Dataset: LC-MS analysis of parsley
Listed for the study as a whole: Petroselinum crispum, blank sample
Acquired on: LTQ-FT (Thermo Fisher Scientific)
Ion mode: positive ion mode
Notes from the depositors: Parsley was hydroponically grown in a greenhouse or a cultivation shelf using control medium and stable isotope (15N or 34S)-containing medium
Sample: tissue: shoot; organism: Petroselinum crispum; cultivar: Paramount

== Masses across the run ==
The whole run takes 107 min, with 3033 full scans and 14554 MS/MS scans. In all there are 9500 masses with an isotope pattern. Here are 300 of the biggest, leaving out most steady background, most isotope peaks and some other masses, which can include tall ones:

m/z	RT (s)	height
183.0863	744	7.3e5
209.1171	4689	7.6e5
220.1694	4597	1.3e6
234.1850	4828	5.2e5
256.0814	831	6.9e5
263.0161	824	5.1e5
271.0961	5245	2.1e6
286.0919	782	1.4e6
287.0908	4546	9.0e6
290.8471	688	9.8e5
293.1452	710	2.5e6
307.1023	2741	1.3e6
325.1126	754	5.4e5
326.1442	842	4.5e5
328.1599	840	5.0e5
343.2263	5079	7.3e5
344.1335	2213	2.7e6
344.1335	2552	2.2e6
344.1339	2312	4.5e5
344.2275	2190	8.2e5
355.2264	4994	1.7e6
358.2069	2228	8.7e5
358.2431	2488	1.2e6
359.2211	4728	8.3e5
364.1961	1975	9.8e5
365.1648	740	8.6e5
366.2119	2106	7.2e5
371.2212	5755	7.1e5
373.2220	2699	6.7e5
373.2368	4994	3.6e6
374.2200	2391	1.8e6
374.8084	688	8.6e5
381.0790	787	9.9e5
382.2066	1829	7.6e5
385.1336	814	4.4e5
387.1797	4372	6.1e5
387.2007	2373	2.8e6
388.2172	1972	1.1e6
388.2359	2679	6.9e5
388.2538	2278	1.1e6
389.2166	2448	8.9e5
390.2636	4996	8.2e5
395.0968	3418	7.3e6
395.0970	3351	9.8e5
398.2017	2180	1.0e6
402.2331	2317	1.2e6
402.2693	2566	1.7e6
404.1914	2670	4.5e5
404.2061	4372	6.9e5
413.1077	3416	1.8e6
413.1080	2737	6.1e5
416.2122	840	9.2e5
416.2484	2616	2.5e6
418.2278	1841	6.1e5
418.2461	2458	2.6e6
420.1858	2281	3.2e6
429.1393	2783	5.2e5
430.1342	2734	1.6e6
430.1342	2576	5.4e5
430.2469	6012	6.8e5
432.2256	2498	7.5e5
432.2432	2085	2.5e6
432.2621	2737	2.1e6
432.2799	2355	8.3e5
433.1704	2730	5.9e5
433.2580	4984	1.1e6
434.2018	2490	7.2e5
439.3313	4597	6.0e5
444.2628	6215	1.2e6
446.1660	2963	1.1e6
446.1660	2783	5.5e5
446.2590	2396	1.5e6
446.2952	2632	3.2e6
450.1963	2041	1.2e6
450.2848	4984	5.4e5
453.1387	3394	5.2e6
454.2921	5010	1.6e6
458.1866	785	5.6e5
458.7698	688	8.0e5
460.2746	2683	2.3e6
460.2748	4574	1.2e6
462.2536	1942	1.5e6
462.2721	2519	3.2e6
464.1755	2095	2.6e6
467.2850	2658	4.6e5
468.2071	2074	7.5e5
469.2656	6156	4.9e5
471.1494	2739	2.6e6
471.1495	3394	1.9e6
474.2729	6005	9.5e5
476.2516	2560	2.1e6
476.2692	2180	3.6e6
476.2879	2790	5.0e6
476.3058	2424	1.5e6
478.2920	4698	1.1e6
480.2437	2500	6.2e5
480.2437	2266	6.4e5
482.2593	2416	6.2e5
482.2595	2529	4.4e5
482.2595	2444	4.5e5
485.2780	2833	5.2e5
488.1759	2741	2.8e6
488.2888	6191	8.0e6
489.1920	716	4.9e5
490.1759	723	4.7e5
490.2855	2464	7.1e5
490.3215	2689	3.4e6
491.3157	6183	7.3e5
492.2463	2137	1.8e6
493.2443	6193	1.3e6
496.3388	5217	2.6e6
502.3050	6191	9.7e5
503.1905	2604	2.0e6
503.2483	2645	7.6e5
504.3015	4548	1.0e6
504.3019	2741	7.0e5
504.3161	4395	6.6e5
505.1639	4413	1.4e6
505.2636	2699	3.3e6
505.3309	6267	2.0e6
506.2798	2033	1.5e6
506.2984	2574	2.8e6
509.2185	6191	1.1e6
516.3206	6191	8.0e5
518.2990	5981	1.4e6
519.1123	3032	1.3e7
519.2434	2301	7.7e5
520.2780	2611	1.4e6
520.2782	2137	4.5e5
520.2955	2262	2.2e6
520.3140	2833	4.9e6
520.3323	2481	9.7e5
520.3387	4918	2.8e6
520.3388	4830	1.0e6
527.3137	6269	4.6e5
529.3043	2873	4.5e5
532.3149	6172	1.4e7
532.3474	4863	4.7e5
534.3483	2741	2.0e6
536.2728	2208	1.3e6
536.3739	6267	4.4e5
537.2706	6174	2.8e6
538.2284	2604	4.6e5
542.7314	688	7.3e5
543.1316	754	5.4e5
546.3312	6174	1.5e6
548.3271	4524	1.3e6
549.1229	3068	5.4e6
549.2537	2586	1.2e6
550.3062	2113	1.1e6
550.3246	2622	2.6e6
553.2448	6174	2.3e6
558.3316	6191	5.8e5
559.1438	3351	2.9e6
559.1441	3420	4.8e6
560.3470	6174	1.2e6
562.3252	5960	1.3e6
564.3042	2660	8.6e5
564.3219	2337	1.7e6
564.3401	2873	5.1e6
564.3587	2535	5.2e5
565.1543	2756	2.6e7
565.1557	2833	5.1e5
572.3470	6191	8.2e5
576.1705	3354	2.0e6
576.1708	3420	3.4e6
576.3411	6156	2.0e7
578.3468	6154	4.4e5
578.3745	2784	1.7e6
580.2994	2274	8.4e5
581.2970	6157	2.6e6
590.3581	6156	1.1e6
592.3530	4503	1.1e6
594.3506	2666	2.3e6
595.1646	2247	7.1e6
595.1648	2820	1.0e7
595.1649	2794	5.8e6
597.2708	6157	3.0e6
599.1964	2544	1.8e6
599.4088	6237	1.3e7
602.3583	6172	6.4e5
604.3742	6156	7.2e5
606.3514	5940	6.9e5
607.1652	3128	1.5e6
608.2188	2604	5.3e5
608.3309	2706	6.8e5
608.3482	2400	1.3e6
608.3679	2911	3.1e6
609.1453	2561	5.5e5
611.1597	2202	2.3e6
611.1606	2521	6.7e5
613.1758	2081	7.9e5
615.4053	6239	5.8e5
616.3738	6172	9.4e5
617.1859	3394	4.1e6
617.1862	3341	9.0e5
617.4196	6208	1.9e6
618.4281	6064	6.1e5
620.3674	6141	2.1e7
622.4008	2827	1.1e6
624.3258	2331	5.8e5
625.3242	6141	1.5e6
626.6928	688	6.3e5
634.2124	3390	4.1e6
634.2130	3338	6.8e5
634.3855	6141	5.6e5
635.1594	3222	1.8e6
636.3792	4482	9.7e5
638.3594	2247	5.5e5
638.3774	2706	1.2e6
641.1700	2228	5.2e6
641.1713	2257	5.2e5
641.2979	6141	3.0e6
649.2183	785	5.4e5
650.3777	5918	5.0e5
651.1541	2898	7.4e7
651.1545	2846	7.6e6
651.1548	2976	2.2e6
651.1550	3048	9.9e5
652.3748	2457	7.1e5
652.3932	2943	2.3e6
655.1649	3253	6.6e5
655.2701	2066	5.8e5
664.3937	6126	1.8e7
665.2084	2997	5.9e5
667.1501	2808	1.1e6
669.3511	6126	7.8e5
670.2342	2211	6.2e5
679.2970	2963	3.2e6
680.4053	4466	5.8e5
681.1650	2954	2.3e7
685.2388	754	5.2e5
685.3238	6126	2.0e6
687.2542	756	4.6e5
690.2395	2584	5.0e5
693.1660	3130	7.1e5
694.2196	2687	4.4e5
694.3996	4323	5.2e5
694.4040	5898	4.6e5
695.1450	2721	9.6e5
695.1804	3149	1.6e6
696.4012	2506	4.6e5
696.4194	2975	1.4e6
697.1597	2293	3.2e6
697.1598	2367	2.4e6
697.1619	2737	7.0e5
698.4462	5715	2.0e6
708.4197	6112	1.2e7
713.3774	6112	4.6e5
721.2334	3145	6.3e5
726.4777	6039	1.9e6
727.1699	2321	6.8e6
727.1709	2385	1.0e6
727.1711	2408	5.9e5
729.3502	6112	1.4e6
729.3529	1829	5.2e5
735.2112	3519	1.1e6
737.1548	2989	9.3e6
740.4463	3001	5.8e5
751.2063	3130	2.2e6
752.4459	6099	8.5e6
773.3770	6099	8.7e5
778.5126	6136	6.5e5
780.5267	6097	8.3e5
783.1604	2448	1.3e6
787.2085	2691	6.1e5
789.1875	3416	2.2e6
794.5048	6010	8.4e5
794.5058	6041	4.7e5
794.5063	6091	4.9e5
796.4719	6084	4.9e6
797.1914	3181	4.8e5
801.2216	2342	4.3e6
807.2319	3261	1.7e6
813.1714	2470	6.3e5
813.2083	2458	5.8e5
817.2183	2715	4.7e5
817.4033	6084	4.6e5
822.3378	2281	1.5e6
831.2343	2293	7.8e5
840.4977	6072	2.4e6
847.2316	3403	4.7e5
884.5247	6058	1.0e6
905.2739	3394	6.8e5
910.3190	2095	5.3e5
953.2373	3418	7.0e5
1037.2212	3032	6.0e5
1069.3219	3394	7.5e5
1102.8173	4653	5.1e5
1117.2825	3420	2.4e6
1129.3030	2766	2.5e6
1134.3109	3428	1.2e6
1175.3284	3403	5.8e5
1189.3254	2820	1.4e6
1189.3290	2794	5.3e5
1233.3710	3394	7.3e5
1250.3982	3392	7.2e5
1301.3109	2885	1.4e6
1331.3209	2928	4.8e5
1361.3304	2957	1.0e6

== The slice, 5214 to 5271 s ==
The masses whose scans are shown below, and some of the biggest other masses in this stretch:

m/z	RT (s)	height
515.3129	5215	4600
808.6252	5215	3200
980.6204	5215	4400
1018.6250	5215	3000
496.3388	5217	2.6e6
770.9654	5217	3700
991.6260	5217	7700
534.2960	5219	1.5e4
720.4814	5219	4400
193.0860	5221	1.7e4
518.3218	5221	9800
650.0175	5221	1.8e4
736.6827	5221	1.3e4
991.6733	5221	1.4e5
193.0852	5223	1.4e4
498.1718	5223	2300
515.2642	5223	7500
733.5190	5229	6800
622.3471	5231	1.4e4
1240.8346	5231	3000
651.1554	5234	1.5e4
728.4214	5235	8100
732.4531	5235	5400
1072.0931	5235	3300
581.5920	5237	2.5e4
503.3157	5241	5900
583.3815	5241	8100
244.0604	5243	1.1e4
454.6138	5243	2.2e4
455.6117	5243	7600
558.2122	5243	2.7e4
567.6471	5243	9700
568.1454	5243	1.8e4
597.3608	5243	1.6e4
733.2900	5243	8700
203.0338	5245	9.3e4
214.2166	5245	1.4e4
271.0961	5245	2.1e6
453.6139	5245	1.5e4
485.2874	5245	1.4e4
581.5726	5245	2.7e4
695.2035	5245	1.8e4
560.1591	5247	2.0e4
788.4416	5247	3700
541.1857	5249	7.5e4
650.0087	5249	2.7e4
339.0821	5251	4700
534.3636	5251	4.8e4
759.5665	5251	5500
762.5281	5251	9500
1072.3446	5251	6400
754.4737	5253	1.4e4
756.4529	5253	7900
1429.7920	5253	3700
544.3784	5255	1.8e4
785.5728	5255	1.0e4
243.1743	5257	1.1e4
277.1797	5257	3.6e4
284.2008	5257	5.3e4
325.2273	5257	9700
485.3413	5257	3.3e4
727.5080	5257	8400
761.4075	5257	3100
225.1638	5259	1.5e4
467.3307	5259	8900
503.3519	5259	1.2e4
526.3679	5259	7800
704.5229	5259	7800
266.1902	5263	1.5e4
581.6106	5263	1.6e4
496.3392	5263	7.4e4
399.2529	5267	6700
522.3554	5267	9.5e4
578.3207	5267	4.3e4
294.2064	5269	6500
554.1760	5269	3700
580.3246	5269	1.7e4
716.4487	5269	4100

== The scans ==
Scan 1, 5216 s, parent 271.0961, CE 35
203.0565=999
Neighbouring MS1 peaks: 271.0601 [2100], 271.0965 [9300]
The ion is C16H15O4+. A better scan would help confirm this. Much of the strong signal is not assigned to this ion.

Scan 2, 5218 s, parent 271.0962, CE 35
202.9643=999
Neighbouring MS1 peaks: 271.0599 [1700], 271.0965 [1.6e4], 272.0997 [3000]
The ion is C16H15O4+. A better scan would help confirm this. Much of the strong signal is not assigned to this ion.

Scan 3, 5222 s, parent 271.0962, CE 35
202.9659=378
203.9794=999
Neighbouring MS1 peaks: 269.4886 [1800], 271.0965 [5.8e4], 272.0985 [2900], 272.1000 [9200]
The ion is C16H15O4+. A better scan would help confirm this. Much of the strong signal is not assigned to this ion.

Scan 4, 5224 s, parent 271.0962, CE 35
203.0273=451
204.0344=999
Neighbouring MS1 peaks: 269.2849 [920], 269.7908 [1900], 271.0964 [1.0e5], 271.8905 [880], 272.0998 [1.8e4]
The ion is C16H15O4+. A better scan would help confirm this. Much of the strong signal is not assigned to this ion.

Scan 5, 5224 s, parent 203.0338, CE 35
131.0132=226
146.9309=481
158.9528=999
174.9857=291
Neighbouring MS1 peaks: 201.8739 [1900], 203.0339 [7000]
Tentative composition C11H7O4+. Much of the strong signal is not assigned to this ion.

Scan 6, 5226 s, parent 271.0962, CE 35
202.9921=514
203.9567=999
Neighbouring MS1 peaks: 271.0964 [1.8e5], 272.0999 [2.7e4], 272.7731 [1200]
The ion is C16H15O4+. A better scan would help confirm this. Much of the strong signal is not assigned to this ion.

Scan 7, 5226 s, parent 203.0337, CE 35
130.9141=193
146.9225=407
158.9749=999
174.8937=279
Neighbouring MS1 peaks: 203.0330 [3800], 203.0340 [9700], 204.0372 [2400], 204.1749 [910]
Reads as inorganic or metal-containing ion. Estimated probability 0.65.

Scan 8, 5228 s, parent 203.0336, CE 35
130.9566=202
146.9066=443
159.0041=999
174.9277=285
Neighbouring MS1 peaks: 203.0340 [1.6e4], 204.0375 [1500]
The ion is C11H7O4+. A better scan would help confirm this. Much of the strong signal is not assigned to this ion.

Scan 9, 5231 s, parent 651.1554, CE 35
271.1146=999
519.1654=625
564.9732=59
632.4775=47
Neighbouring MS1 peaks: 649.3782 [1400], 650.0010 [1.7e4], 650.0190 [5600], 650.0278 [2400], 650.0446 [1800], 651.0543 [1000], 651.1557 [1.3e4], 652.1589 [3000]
The ion is C29H31O17+. A better scan would help confirm this. Much of the strong signal is not assigned to this ion.

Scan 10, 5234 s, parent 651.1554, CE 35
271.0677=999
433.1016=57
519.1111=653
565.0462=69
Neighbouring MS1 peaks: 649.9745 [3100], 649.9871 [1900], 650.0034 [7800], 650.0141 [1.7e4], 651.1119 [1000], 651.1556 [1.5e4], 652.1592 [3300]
The ion is C29H31O17+. A better scan would help confirm this.

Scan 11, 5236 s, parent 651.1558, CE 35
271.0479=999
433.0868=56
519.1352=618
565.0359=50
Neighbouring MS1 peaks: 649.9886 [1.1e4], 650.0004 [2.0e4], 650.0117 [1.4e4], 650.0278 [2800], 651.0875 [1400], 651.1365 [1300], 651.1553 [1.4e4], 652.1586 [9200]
The ion is C29H31O17+. A better scan would help confirm this. Much of the strong signal is not assigned to this ion.

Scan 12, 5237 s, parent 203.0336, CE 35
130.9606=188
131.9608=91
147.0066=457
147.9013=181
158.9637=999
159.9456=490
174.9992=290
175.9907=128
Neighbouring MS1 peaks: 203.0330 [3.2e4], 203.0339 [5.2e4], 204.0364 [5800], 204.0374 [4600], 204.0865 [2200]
The ion is C11H7O4+. A better scan would help confirm this. Much of the strong signal is not assigned to this ion.

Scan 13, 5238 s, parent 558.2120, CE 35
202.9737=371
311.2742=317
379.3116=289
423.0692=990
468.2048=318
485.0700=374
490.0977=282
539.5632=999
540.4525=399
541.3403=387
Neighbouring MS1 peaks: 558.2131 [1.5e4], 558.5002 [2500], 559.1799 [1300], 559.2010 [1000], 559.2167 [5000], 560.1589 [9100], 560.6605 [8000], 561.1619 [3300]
Tentative composition C32H32NO8+. Another ion of the same compound would help confirm this. Much of the strong signal is not assigned to this ion.

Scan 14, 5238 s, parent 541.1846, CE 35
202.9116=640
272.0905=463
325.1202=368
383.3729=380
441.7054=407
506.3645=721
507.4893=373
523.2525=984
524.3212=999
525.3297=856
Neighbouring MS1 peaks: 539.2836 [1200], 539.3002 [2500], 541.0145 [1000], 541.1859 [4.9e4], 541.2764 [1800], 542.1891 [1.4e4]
Tentative composition C32H29O8+. Another ion of the same compound would help confirm this. Much of the strong signal is not assigned to this ion.

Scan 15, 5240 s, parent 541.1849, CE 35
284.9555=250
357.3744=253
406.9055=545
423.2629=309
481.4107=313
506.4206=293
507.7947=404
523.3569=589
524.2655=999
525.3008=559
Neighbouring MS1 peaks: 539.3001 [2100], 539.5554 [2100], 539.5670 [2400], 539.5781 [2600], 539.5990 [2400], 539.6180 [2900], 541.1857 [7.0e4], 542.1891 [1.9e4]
Tentative composition C32H29O8+. Another ion of the same compound would help confirm this. Much of the strong signal is not assigned to this ion.

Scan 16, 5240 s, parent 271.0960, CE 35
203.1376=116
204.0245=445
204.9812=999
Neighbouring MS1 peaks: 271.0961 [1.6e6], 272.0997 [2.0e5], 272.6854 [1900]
The ion is C16H15O4+. A better scan would help confirm this. Much of the strong signal is not assigned to this ion.

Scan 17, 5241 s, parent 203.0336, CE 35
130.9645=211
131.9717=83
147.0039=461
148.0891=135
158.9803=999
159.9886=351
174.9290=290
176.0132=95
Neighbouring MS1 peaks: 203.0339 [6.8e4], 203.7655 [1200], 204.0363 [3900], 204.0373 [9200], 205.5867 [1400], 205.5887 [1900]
The ion is C11H7O4+. A better scan would help confirm this. Much of the strong signal is not assigned to this ion.

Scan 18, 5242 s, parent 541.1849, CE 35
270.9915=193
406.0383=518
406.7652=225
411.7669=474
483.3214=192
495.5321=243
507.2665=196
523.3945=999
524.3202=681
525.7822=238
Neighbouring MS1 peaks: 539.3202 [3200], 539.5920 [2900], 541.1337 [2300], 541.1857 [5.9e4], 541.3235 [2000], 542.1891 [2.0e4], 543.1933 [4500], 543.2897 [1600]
Tentative composition C32H29O8+. Another ion of the same compound would help confirm this. Much of the strong signal is not assigned to this ion.

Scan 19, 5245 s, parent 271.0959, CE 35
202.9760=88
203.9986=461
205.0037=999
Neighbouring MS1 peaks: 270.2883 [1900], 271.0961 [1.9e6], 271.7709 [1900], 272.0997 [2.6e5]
The ion is C16H15O4+. A better scan would help confirm this. Much of the strong signal is not assigned to this ion.

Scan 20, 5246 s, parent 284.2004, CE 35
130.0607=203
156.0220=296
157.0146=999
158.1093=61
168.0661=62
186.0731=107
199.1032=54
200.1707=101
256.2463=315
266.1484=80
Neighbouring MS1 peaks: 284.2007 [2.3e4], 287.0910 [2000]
The ion is C19H26NO+. A better scan would help confirm this. Much of the strong signal is not assigned to this ion.

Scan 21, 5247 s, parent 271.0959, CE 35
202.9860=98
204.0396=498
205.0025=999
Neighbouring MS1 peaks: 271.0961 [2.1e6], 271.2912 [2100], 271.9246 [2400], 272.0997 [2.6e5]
Tentative composition C16H15O4+. A better scan would help confirm this. Much of the strong signal is not assigned to this ion.

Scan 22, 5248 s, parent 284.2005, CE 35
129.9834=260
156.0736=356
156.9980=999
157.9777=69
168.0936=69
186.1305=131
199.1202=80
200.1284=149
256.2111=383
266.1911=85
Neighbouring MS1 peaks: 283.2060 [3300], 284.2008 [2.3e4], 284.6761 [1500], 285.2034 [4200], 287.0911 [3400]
The ion is C19H26NO+. A better scan would help confirm this. Much of the strong signal is not assigned to this ion.

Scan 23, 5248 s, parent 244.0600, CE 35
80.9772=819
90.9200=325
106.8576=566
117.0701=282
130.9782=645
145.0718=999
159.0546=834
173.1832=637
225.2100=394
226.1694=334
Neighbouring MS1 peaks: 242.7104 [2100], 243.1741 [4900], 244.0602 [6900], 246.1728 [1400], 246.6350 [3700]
Unassigned.

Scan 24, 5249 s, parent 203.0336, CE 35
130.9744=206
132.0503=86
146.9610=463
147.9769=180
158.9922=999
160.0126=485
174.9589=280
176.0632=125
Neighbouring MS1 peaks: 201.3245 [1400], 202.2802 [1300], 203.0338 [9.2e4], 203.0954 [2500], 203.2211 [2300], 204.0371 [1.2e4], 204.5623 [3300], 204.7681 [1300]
The ion is C11H7O4+. A better scan would help confirm this. Much of the strong signal is not assigned to this ion.

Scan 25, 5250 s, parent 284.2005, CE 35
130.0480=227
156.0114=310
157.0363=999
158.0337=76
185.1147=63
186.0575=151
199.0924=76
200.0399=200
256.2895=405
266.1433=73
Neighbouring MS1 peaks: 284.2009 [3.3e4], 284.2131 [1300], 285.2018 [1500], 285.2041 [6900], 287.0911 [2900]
The ion is C19H26NO+. A better scan would help confirm this. Much of the strong signal is not assigned to this ion.

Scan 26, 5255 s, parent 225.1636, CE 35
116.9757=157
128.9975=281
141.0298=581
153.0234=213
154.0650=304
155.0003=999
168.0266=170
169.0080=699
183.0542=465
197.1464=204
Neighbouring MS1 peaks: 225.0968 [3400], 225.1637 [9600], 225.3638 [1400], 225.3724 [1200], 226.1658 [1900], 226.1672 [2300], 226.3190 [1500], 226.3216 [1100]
Unknown.

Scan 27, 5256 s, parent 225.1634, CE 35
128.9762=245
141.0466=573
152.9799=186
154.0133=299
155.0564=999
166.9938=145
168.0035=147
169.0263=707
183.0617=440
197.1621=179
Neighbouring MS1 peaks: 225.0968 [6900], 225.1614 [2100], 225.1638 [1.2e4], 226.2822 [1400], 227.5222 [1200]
Unknown.

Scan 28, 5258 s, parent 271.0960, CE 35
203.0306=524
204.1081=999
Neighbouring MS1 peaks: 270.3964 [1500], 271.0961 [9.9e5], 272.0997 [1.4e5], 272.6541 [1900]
Tentative composition C16H15O4+. A better scan would help confirm this. Much of the strong signal is not assigned to this ion.

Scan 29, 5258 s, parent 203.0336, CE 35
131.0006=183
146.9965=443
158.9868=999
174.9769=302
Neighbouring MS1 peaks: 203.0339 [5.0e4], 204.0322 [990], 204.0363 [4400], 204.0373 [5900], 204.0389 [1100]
The ion is C11H7O4+. A better scan would help confirm this. Much of the strong signal is not assigned to this ion.

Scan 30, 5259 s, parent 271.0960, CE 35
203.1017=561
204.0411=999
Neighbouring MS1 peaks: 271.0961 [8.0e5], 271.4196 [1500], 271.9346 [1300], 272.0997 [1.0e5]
Tentative composition C16H15O4+. A better scan would help confirm this. Estimated probability 0.90.
Possible structures for C16H14O4 [M+H]+ (probability): isoimperatorin, CC(C)=CCOc1c2ccoc2cc2oc(=O)ccc12: 26%; Imperatorin, CC(C)=CCOc1c2occc2cc2ccc(=O)oc12: 16%; 9-(2-methylbut-3-en-2-yloxy)furo[3,2-g]chromen-7-one, C=CC(C)(C)Oc1c2occc2cc2ccc(=O)oc12: 4%; Lanatin, CC(C)=CCOc1cc2occc2c2oc(=O)ccc12: 3%; none of these: 51%

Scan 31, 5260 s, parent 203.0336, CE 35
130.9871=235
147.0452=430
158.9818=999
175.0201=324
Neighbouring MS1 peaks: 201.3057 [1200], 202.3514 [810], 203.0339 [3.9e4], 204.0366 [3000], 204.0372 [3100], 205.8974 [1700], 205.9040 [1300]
The ion is C11H7O4+. A better scan would help confirm this. Much of the strong signal is not assigned to this ion.

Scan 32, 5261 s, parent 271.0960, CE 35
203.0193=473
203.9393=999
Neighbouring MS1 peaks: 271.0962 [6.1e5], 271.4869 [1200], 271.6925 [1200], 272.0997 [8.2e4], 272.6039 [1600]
Tentative composition C16H15O4+. A better scan would help confirm this. Much of the strong signal is not assigned to this ion.

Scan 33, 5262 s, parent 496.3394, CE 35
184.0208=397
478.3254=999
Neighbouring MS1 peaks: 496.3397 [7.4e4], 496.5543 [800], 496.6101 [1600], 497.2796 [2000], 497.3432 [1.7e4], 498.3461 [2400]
The ion is C24H51NO7P+. A better scan would help confirm this.

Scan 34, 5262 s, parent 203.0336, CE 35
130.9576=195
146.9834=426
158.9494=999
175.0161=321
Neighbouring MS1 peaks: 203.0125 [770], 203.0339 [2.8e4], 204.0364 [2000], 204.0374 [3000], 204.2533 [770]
Reads as inorganic or metal-containing ion. Estimated probability 0.65.

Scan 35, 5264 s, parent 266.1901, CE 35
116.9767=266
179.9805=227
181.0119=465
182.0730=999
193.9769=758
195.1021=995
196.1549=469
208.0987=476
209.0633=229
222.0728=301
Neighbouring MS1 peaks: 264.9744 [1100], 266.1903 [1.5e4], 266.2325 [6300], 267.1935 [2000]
Tentative composition C19H24N+. Another ion of the same compound would help confirm this. Much of the strong signal is not assigned to this ion.

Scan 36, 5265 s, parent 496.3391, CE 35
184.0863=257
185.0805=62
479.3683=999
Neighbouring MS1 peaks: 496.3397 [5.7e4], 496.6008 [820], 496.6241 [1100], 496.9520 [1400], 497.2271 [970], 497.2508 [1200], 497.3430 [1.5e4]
Tentative composition C24H51NO7P+. Much of the strong signal is not assigned to this ion.

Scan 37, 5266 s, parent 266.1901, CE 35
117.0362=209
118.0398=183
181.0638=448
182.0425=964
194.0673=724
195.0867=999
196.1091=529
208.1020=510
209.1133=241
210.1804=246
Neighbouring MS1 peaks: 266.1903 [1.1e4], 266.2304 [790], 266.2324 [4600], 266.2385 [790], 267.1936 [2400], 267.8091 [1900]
Tentative composition C19H24N+. Another ion of the same compound would help confirm this. Much of the strong signal is not assigned to this ion.

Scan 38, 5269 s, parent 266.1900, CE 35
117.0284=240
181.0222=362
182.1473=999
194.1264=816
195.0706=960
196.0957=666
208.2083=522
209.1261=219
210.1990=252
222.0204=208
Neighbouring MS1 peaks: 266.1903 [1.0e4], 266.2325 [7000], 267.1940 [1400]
Tentative composition C19H24N+. Another ion of the same compound would help confirm this. Much of the strong signal is not assigned to this ion.

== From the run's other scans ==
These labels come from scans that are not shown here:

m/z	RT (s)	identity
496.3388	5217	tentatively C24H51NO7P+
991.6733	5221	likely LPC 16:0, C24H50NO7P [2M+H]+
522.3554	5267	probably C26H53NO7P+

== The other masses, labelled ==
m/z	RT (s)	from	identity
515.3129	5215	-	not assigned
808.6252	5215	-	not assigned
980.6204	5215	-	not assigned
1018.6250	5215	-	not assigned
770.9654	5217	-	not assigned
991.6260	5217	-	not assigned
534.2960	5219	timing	probably [M+K]+ of the molecule that gives 496.3388 (tentatively C24H50NO7P)
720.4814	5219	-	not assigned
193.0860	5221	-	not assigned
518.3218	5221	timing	probably [M+Na]+ of the molecule that gives 496.3388 (tentatively C24H50NO7P)
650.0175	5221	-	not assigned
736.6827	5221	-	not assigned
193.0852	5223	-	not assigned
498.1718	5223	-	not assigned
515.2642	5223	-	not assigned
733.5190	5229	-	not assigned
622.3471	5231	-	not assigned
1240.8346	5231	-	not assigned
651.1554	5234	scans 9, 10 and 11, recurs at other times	probably C29H31O17+ (the spectrum may be mixed) (perhaps background, or a peak's tail)
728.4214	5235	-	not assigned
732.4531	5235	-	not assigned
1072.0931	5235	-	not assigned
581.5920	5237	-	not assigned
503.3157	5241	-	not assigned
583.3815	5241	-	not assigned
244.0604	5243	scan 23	not assigned
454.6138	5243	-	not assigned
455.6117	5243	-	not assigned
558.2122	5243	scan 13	tentatively C32H32NO8+ (the spectrum may be mixed)
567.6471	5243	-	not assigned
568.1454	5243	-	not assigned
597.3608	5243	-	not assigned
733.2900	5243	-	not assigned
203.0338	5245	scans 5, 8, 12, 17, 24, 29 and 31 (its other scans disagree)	tentatively C11H7O4+ (the spectrum may be mixed)
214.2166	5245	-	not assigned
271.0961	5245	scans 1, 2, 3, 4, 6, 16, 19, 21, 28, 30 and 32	probably C16H15O4+ (the spectrum may be mixed)
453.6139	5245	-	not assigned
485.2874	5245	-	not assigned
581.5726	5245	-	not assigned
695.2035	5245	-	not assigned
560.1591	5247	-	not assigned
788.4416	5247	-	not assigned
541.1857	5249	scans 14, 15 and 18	tentatively C32H29O8+ (the spectrum may be mixed)
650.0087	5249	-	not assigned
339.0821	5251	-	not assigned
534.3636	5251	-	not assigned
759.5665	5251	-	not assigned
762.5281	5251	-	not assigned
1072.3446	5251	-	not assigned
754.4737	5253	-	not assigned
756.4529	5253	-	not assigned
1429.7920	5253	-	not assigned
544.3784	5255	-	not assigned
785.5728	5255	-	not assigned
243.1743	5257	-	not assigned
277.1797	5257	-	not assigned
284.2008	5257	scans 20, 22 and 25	probably C19H26NO+ (the spectrum may be mixed)
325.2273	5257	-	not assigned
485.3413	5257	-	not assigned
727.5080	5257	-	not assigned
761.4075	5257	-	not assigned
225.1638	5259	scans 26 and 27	not assigned
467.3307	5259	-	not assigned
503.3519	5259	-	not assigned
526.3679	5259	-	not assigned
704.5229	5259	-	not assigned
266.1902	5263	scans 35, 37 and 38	tentatively C19H24N+ (the spectrum may be mixed)
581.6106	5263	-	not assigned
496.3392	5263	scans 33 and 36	probably C24H51NO7P+
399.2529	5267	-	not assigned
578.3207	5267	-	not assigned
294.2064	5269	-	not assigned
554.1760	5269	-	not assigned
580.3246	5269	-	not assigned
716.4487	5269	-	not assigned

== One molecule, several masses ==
- At 5217 s, 3 masses probably come from one molecule, C24H50NO7P: 496.3388 [M+H]+, 518.3218 [M+Na]+ and 534.2960 [M+K]+.